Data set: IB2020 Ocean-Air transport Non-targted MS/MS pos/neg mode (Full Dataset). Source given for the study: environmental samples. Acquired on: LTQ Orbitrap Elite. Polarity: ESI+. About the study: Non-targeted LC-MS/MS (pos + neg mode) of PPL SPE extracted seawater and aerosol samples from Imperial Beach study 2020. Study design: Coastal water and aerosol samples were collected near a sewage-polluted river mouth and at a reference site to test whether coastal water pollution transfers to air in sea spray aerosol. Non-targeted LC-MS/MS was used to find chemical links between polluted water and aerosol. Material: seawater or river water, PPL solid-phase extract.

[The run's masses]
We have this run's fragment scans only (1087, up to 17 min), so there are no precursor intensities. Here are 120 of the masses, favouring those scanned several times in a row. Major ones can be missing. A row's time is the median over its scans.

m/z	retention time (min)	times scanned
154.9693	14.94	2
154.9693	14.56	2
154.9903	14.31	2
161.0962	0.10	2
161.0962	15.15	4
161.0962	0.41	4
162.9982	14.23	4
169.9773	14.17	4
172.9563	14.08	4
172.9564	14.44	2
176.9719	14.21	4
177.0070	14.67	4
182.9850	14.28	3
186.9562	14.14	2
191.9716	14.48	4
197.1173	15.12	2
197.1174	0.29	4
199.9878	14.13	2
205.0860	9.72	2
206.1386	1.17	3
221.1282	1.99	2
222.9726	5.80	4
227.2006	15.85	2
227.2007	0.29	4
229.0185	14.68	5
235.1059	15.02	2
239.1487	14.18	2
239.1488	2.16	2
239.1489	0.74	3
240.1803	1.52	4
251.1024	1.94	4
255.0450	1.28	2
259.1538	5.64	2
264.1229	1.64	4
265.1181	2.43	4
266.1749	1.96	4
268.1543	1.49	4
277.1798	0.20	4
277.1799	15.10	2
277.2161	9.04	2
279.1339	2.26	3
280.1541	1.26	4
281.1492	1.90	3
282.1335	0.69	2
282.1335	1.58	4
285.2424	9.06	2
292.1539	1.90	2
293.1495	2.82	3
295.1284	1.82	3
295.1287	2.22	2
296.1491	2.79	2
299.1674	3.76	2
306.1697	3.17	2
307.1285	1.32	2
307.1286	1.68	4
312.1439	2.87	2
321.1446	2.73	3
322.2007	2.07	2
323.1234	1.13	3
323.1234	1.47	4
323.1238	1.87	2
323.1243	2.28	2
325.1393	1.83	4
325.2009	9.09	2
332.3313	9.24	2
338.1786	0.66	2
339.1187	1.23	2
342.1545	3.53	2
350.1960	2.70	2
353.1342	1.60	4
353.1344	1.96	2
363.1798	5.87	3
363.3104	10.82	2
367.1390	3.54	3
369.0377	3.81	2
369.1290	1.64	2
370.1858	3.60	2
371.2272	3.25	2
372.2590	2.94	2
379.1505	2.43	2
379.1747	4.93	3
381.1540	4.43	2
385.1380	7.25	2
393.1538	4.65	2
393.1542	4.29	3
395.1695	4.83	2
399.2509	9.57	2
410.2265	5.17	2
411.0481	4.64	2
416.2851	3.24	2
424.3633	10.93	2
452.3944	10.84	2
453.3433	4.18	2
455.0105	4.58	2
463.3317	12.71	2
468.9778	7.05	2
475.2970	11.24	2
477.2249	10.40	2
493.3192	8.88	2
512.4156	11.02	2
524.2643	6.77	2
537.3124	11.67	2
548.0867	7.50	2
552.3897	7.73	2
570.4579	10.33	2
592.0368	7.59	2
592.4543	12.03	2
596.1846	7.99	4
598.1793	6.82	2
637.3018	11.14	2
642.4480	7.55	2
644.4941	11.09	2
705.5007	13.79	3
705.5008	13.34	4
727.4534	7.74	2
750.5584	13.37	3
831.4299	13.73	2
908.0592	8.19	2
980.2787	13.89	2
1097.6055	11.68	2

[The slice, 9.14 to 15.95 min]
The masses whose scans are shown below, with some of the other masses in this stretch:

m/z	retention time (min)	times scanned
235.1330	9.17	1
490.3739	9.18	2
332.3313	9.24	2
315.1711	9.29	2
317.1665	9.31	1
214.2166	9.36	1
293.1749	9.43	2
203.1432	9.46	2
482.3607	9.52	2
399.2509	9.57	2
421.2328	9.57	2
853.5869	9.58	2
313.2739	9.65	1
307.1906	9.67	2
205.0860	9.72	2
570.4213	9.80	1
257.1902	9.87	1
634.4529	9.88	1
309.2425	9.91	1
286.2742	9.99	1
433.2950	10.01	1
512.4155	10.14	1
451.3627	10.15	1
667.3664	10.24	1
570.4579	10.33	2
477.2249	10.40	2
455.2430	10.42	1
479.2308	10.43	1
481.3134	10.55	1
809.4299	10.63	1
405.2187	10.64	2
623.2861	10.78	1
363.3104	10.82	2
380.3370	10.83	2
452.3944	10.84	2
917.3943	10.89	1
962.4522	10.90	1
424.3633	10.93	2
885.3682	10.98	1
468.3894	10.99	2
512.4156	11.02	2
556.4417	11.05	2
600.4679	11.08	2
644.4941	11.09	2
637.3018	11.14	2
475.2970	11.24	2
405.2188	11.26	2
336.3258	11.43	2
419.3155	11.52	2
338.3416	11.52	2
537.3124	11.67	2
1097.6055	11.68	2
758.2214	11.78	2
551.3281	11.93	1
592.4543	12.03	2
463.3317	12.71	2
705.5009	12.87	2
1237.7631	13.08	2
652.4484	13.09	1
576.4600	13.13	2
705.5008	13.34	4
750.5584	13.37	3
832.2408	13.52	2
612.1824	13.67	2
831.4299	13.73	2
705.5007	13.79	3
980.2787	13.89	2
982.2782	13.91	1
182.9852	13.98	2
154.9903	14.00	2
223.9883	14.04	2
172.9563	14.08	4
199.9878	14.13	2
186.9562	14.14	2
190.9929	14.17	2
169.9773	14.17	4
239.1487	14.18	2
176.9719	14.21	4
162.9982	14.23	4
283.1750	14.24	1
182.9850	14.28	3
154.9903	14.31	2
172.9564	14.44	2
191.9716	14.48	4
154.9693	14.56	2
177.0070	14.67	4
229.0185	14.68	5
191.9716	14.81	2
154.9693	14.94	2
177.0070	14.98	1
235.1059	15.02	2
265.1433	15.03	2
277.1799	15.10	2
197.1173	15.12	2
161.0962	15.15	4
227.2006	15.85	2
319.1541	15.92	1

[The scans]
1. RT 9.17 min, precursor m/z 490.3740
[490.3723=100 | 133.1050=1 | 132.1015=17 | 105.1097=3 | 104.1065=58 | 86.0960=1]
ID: [M+H]+ of C26H51NO7; probably LDGCC 16:0, CCCCCCCCCCCCCCCC(=O)OCC(O)COC(OCC[N+](C)(C)C)C(=O)[O-] or a near isomer. Confidence 0.84.
Assigned peaks: 490.3723 C26H52NO7+ (precursor) | 132.1015 C6H14NO2+ | 104.1065 C5H14NO+

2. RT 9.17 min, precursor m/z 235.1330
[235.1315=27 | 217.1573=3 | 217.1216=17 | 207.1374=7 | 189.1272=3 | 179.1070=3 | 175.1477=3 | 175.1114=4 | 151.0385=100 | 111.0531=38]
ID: Ion formula C14H19O3+; adduct and structure open. Confidence 1.00.
Assigned peaks: 235.1315 C14H19O3+ (precursor) | 217.1216 C14H17O2+ (loss of H2O) | 207.1374 C13H19O2+ (loss of CO) | 175.1114 C12H15O+ (loss of C2H4O2) | 151.0385 C8H7O3+ (loss of C6H12)

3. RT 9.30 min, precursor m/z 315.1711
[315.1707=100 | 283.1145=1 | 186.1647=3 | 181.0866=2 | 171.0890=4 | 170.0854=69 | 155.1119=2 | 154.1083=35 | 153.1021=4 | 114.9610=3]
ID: Low-mass fragments fit 154.1083 C6H12N5+, 153.1021 C8H13N2O+. No formula scored well. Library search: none.

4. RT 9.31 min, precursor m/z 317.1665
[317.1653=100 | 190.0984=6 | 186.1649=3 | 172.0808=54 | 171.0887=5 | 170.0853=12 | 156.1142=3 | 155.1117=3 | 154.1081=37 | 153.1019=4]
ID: Low-mass fragments fit 154.1081 C6H12N5+, 153.1019 C8H13N2O+. No formula scored well. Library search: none.

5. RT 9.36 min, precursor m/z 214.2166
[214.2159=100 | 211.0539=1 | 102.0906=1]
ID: Ion formula probably C13H28NO+. Confidence 0.54.
Assigned peaks: 214.2159 C13H28NO+ (precursor) | 102.0906 C5H12NO+

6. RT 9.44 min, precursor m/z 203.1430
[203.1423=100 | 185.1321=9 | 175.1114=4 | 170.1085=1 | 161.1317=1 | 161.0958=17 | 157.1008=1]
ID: Ion formula C14H19O+; adduct and structure open. Confidence 1.00.
Assigned peaks: 203.1423 C14H19O+ (precursor) | 185.1321 C14H17+ (loss of H2O) | 175.1114 C12H15O+ (loss of C2H4) | 161.1317 C12H17+ (loss of C2H2O) | 161.0958 C11H13O+ (loss of C3H6) | 157.1008 C12H13+ (loss of C2H6O)

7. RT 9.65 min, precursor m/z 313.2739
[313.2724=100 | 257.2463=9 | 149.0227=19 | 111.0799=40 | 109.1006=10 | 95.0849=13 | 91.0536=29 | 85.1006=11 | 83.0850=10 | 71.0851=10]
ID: Ion formula C19H37O3+; adduct and structure open. Confidence 1.00.
Assigned peaks: 313.2724 C19H37O3+ (precursor) | 257.2463 C16H33O2+ (loss of C3H4O) | 111.0799 C7H11O+ | 109.1006 C8H13+ | 95.0849 C7H11+ | 91.0536 C7H7+ | 85.1006 C6H13+ | 83.0850 C6H11+ | 71.0851 C5H11+

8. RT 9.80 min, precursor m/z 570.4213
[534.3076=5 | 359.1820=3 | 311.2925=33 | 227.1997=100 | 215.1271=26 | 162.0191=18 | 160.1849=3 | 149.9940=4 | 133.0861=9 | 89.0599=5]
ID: Likely formula C28H56O10 ([M+NH4]+, ion C28H60NO10+). Confidence 0.97. Class: Fatty Acyls.
Assigned peaks: 311.2925 C20H39O2+ | 227.1997 C14H27O2+ | 215.1271 C11H19O4+ | 133.0861 C6H13O3+ | 89.0599 C4H9O2+
Structure candidates for C28H56O10 [M+NH4]+, most likely first: 46% CCCCCCCCCCCC(=O)OCCOCCOCCOCCOCCOCCOCCOCCO | 54% other

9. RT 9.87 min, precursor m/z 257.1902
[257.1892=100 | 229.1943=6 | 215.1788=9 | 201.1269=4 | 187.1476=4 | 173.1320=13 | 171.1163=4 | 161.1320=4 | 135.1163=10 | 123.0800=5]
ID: Ion formula C18H25O+; adduct and structure open. Confidence 1.00.
Assigned peaks: 257.1892 C18H25O+ (precursor) | 229.1943 C17H25+ (loss of CO) | 215.1788 C16H23+ (loss of C2H2O) | 201.1269 C14H17O+ (loss of C4H8) | 187.1476 C14H19+ (loss of C4H6O) | 173.1320 C13H17+ (loss of C5H8O) | 171.1163 C13H15+ (loss of C5H10O) | 161.1320 C12H17+ (loss of C6H8O) | 135.1163 C10H15+ | 123.0800 C8H11O+

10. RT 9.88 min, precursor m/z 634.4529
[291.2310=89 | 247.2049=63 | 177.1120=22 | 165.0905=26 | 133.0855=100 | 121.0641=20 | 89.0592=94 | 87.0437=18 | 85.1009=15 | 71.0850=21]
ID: Ion formula C33H64NO10+; adduct and structure open. Confidence 1.00.
Assigned peaks: 291.2310 C19H31O2+ | 247.2049 C17H27O+ | 177.1120 C8H17O4+ | 165.0905 C10H13O2+ | 133.0855 C6H13O3+ | 121.0641 C8H9O+ | 89.0592 C4H9O2+ | 87.0437 C4H7O2+ | 85.1009 C6H13+ | 71.0850 C5H11+

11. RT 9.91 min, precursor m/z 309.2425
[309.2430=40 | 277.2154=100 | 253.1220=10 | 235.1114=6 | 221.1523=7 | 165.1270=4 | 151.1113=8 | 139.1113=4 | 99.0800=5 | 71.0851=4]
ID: Ion formula C19H33O3+; adduct and structure open. Confidence 1.00. Class: Fatty Acyls.
Assigned peaks: 309.2430 C19H33O3+ (precursor) | 277.2154 C18H29O2+ (loss of CH4O) | 221.1523 C14H21O2+ (loss of C5H12O) | 165.1270 C11H17O+ | 151.1113 C10H15O+ | 139.1113 C9H15O+ | 99.0800 C6H11O+

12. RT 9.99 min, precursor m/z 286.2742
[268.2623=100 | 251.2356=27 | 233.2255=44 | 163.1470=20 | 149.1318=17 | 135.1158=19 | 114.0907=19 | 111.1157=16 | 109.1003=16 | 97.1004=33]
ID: Ion formula C17H36NO2+; adduct and structure open. Confidence 1.00. Class: Fatty Acyls.
Assigned peaks: 268.2623 C17H34NO+ (loss of H2O) | 251.2356 C17H31O+ (loss of H2O + NH3) | 233.2255 C17H29+ (loss of 2 H2O + NH3) | 149.1318 C11H17+ | 135.1158 C10H15+ | 114.0907 C6H12NO+ | 111.1157 C8H15+ | 109.1003 C8H13+ | 97.1004 C7H13+

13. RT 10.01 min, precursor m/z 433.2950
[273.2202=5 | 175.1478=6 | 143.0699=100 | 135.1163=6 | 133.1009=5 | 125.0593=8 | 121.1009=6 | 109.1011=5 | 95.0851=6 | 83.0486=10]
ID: Ion formula C26H41O5+; adduct and structure open. Confidence 1.00.
Assigned peaks: 273.2202 C19H29O+ | 175.1478 C13H19+ | 143.0699 C7H11O3+ | 135.1163 C10H15+ | 133.1009 C10H13+ | 125.0593 C7H9O2+ | 121.1009 C9H13+ | 109.1011 C8H13+ | 95.0851 C7H11+ | 83.0486 C5H7O+

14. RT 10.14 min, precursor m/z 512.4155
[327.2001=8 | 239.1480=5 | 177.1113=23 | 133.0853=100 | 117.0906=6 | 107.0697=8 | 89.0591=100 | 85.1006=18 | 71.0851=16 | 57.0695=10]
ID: Ion formula C26H58NO8+; adduct and structure open. Confidence 0.99. Class: Organooxygen compounds.
Assigned peaks: 327.2001 C14H31O8+ | 239.1480 C10H23O6+ | 177.1113 C8H17O4+ | 133.0853 C6H13O3+ | 117.0906 C6H13O2+ | 107.0697 C4H11O3+ | 89.0591 C4H9O2+ | 85.1006 C6H13+ | 71.0851 C5H11+ | 57.0695 C4H9+

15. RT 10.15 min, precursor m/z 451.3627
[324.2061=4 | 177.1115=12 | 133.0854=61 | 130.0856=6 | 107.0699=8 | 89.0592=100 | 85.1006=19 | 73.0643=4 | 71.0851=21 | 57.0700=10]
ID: Likely formula C24H50O7 ([M+H]+, ion C24H51O7+). Confidence 0.95. Class: Organooxygen compounds.
Assigned peaks: 107.0699 C4H11O3+ | 85.1006 C6H13+ | 73.0643 C4H9O+ | 71.0851 C5H11+ | 57.0700 C4H9+

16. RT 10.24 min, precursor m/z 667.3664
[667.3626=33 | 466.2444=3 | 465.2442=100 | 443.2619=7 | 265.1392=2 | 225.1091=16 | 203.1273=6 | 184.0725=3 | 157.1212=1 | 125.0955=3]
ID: Likely formula C33H56O12 ([M+Na]+, ion C33H56NaO12+). Confidence 0.99.
Assigned peaks: 667.3626 C33H56NaO12+ (precursor) | 465.2442 C23H38NaO8+ | 443.2619 C23H39O8+ | 225.1091 C10H18NaO4+ | 203.1273 C10H19O4+
Structure candidates for C33H56O12 [M+Na]+, most likely first: 20% COC(=O)CCCCCCCC(=O)OCC(COC(=O)CCCCCCCC(=O)OC)OC(=O)CCCCCCCC(=O)OC (in silico) | 80% other

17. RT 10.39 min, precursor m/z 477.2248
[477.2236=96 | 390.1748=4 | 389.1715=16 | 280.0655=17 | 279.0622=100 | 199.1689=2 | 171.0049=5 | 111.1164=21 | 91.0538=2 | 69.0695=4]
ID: [M+Na]+ of C27H34O6; a weak lead is CC(C)C(=O)OCC(C)(C)C(OC(=O)c1ccccc1C(=O)OCc1ccccc1)C(C)C or something close to it. Confidence 0.56. Class: Benzene and substituted derivatives.
Assigned peaks: 477.2236 C27H34NaO6+ (precursor) | 389.1715 C23H26NaO4+ (loss of C4H8O2) | 279.0622 C15H12NaO4+ | 111.1164 C8H15+

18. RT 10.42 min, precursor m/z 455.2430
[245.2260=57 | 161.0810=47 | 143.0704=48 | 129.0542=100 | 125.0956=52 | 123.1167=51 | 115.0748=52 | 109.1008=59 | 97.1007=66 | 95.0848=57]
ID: Comes out with scan 17, and the two masses fit one molecule, C27H34O6, as [M+Na]+ there and [M+H]+ here. That would make the ion C27H35O6+.
Assigned peaks: 245.2260 C18H29+ | 161.0810 C7H13O4+ | 143.0704 C7H11O3+ | 129.0542 C6H9O3+ | 125.0956 C8H13O+ | 123.1167 C9H15+ | 115.0748 C6H11O2+ | 109.1008 C8H13+ | 97.1007 C7H13+ | 95.0848 C7H11+

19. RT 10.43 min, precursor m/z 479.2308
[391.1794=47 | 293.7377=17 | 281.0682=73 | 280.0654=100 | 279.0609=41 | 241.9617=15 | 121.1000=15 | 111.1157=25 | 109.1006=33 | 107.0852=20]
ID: Ion formula probably C27H34NaO6+. What was isolated is the M+2 isotope of that ion.

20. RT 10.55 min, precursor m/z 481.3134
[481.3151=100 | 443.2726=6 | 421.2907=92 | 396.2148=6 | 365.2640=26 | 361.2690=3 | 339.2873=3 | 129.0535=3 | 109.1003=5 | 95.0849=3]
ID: Precursor loses C2H4O2 to 421.2907. Low-mass fragments fit 109.1003 C8H13+. No formula scored well. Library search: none.

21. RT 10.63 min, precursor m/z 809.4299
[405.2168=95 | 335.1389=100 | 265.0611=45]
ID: Likely formula C23H33O4P ([2M+H]+, ion C46H67O8P2+). Confidence 0.80. Class: Organic phosphoric acids and derivatives. Another ion of the same compound would help confirm this.
Assigned peaks: 405.2168 C23H34O4P+ | 335.1389 C18H24O4P+ | 265.0611 C13H14O4P+

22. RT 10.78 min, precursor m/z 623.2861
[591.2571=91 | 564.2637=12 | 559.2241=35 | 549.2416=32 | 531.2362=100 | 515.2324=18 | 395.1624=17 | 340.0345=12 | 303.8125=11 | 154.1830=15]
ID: Ion formula probably C36H39N4O6+. Confidence 0.84. Class: Tetrapyrroles and derivatives.
Assigned peaks: 591.2571 C35H35N4O5+ (loss of CH4O) | 531.2362 C33H31N4O3+ (loss of C3H8O3) | 515.2324 C34H31N2O3+ | 395.1624 C27H23O3+
Structure candidates for C36H38N4O6 [M+H]+, most likely first: 19% C=Cc1c2[nH]c(c1C)C=C1NC(=C3c4[nH]c(c(C)c4C(=O)C3C(=O)OC)C=c3[nH]c(c(C=O)c3CC)=C2)C(CCC(=O)OC)C1C | 10% COC(=O)CCC1=C(C)C2=NC1=CC1=NC(=CC3=NC(=Cc4[nH]c(c(=C(C)O)c4C)=C2)C(C(C)=O)=C3C)C(C)=C1CCC(=O)OC | 4% COC(=O)CCC1=C(C)c2cc3[nH]c(cc4[nH]c(cc5nc(cc1n2)C(CCC(=O)OC)=C5C)c(C1CO1)c4C)c(C1CO1)c3C | 67% other

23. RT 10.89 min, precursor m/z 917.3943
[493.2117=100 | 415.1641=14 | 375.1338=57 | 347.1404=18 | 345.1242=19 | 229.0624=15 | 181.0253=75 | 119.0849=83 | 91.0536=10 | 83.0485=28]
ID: Low-mass fragments fit 119.0849 C9H11+, 91.0536 C7H7+, 83.0485 C5H7O+. No formula scored well. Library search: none.

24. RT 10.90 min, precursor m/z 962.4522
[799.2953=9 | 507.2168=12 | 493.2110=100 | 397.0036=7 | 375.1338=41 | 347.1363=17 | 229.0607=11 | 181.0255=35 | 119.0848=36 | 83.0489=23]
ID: Low-mass fragments fit 119.0848 C9H11+, 83.0489 C5H7O+. No formula scored well. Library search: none.

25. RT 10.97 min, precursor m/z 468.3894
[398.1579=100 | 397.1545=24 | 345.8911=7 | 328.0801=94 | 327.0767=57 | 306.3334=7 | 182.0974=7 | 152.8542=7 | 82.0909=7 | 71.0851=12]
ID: Ion formula C24H54NO7+; adduct and structure open. This scan alone may not settle the call. Much of the strong signal is not assigned to this ion.

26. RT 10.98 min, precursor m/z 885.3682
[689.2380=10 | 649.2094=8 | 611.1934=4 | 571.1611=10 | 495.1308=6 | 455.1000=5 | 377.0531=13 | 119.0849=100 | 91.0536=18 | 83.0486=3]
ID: Tentatively CC(C)(c1ccccc1)c1ccc(OP2(=O)OCC3(CO2)COP(=O)(Oc2ccc(C(C)(C)c4ccccc4)cc2C(C)(C)c2ccccc2)OC3)c(C(C)(C)c2ccccc2)c1 (C53H58O8P2, [M+H]+). Confidence 0.58.
Assigned peaks: 689.2380 C38H43O8P2+ | 571.1611 C29H33O8P2+ | 495.1308 C23H29O8P2+ | 455.1000 C20H25O8P2+ | 377.0531 C14H19O8P2+ | 119.0849 C9H11+ | 91.0536 C7H7+
Structure candidates for C53H58O8P2 [M+H]+, most likely first: 58% CC(C)(c1ccccc1)c1ccc(OP2(=O)OCC3(CO2)COP(=O)(Oc2ccc(C(C)(C)c4ccccc4)cc2C(C)(C)c2ccccc2)OC3)c(C(C)(C)c2ccccc2)c1 | 42% other

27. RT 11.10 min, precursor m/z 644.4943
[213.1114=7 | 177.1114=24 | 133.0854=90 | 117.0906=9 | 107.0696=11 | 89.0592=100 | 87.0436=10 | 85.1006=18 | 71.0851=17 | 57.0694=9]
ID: [M+NH4]+ of C32H66O11; a weak lead is CCCCCCCCCCCCOCCOCCOCCOCCOCCOCCOCCOCCOCCOCCO or something close to it. Confidence 0.52. Class: Organooxygen compounds.
Assigned peaks: 213.1114 C11H17O4+ | 177.1114 C8H17O4+ | 133.0854 C6H13O3+ | 117.0906 C6H13O2+ | 107.0696 C4H11O3+ | 89.0592 C4H9O2+ | 87.0436 C4H7O2+ | 85.1006 C6H13+ | 71.0851 C5H11+ | 57.0694 C4H9+

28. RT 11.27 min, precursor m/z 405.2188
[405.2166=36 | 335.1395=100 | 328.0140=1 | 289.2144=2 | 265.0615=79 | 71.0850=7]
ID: Likely formula C23H33O4P ([M+H]+, ion C23H34O4P+). Confidence 0.86. Class: Organic phosphoric acids and derivatives.
Assigned peaks: 405.2166 C23H34O4P+ (precursor) | 335.1395 C18H24O4P+ (loss of C5H10) | 265.0615 C13H14O4P+ | 71.0850 C5H11+
Structure candidates for C23H33O4P [M+H]+, most likely first: 17% CCC(C)(C)c1ccc(OP(=O)(OC)Oc2ccc(C(C)(C)CC)cc2)cc1 (in silico) | 83% other

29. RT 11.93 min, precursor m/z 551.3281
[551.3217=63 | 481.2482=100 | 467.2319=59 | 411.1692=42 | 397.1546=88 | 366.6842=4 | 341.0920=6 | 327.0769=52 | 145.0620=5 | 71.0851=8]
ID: Candidate ion formulas, none certain: C34H48O4P+, score 0.59. Assuming C34H48O4P+: peaks explained: 481.2482 C29H38O4P+, 467.2319 C28H36O4P+, 411.1692 C24H28O4P+, 397.1546 C23H26O4P+, 341.0920 C19H18O4P+, 327.0769 C18H16O4P+, 71.0851 C5H11+. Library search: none.

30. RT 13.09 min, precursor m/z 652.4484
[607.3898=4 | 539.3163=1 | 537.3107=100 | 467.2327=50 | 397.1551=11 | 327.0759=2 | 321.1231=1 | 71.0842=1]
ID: Candidate ion formulas, none certain: C40H63NO4P+, score 0.26. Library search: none.

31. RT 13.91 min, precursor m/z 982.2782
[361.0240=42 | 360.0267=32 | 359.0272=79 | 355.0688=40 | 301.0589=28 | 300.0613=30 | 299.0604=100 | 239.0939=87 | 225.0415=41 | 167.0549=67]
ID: Reads as siloxane background ion. Confidence 0.95.

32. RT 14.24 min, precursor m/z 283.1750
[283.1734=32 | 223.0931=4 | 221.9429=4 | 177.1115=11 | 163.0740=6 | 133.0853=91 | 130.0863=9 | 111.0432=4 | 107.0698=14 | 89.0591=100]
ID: Tentatively Hexaethylene glycol, OCCOCCOCCOCCOCCOCCO (C12H26O7, [M+H]+). Confidence 0.68. Class: Organooxygen compounds.
Assigned peaks: 283.1734 C12H27O7+ (precursor) | 177.1115 C8H17O4+ | 133.0853 C6H13O3+ | 111.0432 C6H7O2+ | 107.0698 C4H11O3+ | 89.0591 C4H9O2+
Structure candidates for C12H26O7 [M+H]+, most likely first: 68% Hexaethylene glycol, OCCOCCOCCOCCOCCOCCO | 32% other

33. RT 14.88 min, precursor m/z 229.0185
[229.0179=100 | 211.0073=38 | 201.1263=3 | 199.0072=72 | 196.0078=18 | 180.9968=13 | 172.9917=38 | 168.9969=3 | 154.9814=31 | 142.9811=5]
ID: Precursor loses H2O to 211.0073, CH2O to 199.0072. Candidate ion formulas, none certain: C11H11Cl2O+, score 0.33. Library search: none.

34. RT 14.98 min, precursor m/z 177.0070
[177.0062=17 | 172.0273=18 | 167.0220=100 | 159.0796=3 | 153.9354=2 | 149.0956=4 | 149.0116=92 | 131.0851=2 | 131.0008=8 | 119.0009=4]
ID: Reads as metal adduct ion. Confidence 0.89.

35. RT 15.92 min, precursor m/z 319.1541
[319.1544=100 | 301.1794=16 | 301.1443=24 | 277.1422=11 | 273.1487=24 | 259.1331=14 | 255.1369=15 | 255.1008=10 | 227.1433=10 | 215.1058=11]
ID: Ion formula C18H23O5+; adduct and structure open.

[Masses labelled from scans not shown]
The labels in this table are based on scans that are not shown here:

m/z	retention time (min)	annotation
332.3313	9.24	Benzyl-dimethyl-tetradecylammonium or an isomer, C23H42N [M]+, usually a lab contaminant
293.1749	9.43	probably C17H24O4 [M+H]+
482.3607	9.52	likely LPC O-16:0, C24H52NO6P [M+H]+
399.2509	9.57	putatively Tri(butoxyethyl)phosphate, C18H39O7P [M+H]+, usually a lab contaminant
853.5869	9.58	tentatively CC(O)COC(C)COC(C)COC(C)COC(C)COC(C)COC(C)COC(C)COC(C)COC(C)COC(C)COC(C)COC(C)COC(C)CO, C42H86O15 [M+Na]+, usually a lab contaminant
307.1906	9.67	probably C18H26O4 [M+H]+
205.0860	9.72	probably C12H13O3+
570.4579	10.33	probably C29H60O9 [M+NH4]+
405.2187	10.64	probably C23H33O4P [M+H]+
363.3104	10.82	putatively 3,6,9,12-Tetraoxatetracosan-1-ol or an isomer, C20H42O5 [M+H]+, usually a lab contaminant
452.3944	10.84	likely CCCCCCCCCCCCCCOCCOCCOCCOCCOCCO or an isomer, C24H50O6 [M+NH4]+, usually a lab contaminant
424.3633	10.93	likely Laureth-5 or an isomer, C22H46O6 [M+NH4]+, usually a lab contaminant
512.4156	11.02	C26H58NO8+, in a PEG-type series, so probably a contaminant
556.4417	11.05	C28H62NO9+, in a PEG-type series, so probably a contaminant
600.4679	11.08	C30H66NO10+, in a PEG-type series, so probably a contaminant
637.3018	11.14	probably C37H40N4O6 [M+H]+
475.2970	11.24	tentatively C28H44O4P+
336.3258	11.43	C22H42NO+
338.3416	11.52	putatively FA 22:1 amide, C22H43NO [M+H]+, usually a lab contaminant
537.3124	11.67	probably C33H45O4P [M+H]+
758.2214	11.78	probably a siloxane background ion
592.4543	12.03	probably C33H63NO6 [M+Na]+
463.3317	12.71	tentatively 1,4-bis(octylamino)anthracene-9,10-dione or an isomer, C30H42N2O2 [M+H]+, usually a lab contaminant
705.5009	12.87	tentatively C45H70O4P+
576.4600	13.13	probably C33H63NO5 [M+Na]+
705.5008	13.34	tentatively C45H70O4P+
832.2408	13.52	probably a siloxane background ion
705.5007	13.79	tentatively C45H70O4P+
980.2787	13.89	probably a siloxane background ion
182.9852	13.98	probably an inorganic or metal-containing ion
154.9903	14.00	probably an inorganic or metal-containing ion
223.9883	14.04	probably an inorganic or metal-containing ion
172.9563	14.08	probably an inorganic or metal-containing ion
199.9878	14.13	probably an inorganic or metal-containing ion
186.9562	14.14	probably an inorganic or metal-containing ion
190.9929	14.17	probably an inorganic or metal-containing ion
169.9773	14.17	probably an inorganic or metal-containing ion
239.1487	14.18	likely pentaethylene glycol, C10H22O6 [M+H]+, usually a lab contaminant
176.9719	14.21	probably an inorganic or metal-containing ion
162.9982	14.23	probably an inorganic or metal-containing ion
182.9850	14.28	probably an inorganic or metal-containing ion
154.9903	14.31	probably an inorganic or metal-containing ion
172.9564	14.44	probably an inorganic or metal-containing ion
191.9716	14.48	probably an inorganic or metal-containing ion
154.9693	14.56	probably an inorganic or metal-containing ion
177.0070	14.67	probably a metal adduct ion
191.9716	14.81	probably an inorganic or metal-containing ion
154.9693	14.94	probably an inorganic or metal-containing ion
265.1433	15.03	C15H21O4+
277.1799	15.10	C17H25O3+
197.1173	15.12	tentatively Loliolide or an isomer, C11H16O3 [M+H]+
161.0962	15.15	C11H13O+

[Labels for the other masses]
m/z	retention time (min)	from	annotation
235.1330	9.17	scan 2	C14H19O3+
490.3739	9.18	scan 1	likely LDGCC 16:0 or an isomer, C26H51NO7 [M+H]+
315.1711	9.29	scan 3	unassigned
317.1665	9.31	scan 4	unassigned
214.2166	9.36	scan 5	tentatively C13H28NO+
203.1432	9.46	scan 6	C14H19O+
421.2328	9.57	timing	probably [M+Na]+ of the molecule that gives 399.2509 (putatively Tri(butoxyethyl)phosphate), usually a lab contaminant
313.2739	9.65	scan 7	C19H37O3+
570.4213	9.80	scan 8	probably C28H56O10 [M+NH4]+
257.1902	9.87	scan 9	C18H25O+
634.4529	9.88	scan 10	C33H64NO10+
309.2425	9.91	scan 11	C19H33O3+
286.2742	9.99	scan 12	C17H36NO2+
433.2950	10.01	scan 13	C26H41O5+
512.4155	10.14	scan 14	C26H58NO8+
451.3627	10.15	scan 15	probably C24H50O7 [M+H]+
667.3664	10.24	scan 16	probably C33H56O12 [M+Na]+
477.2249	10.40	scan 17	tentatively CC(C)C(=O)OCC(C)(C)C(OC(=O)c1ccccc1C(=O)OCc1ccccc1)C(C)C or an isomer, C27H34O6 [M+Na]+, usually a lab contaminant
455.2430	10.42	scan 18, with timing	probably [M+H]+ of the molecule that gives 477.2249 (C27H34O6), usually a lab contaminant
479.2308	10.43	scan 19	perhaps an isotope peak of C27H34NaO6+
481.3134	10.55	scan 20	unassigned
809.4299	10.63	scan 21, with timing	probably [2M+H]+ of the molecule that gives 405.2187 (C23H33O4P)
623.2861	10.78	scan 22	tentatively C36H39N4O6+
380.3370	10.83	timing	probably [M+NH4]+ of the molecule that gives 363.3104 (putatively 3,6,9,12-Tetraoxatetracosan-1-ol or an isomer), usually a lab contaminant
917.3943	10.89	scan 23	unassigned
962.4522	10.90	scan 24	unassigned
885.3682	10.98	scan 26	tentatively CC(C)(c1ccccc1)c1ccc(OP2(=O)OCC3(CO2)COP(=O)(Oc2ccc(C(C)(C)c4ccccc4)cc2C(C)(C)c2ccccc2)OC3)c(C(C)(C)c2ccccc2)c1, C53H58O8P2 [M+H]+, usually a lab contaminant
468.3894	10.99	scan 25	probably C24H54NO7+ (the spectrum may be mixed), in a PEG-type series, so probably a contaminant
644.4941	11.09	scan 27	tentatively CCCCCCCCCCCCOCCOCCOCCOCCOCCOCCOCCOCCOCCOCCO or an isomer, C32H66O11 [M+NH4]+, usually a lab contaminant
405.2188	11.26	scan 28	probably C23H33O4P [M+H]+
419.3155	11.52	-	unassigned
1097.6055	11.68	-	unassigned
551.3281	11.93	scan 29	unassigned
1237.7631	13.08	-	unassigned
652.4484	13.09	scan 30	unassigned
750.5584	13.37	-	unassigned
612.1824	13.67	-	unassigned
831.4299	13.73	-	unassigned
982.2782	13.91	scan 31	probably a siloxane background ion
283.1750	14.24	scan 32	tentatively Hexaethylene glycol, C12H26O7 [M+H]+, usually a lab contaminant
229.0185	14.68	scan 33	unassigned
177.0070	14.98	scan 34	probably a metal adduct ion
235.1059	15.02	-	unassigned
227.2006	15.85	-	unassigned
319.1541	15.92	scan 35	probably C18H23O5+

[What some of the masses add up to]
- At 9.57 min, 2 masses probably come from one molecule, putatively Tri(butoxyethyl)phosphate (C18H39O7P), usually a lab contaminant: 399.2509 [M+H]+ and 421.2328 [M+Na]+.
- At 10.40 min, 2 masses probably come from one molecule, tentatively CC(C)C(=O)OCC(C)(C)C(OC(=O)c1ccccc1C(=O)OCc1ccccc1)C(C)C or an isomer (C27H34O6), usually a lab contaminant: 477.2249 [M+Na]+ and 455.2430 [M+H]+.
- At 10.64 min, 2 masses probably come from one molecule, C23H33O4P: 405.2187 [M+H]+ and 809.4299 [2M+H]+.
- At 10.82 min, 2 masses probably come from one molecule, putatively 3,6,9,12-Tetraoxatetracosan-1-ol or an isomer (C20H42O5), usually a lab contaminant: 363.3104 [M+H]+ and 380.3370 [M+NH4]+.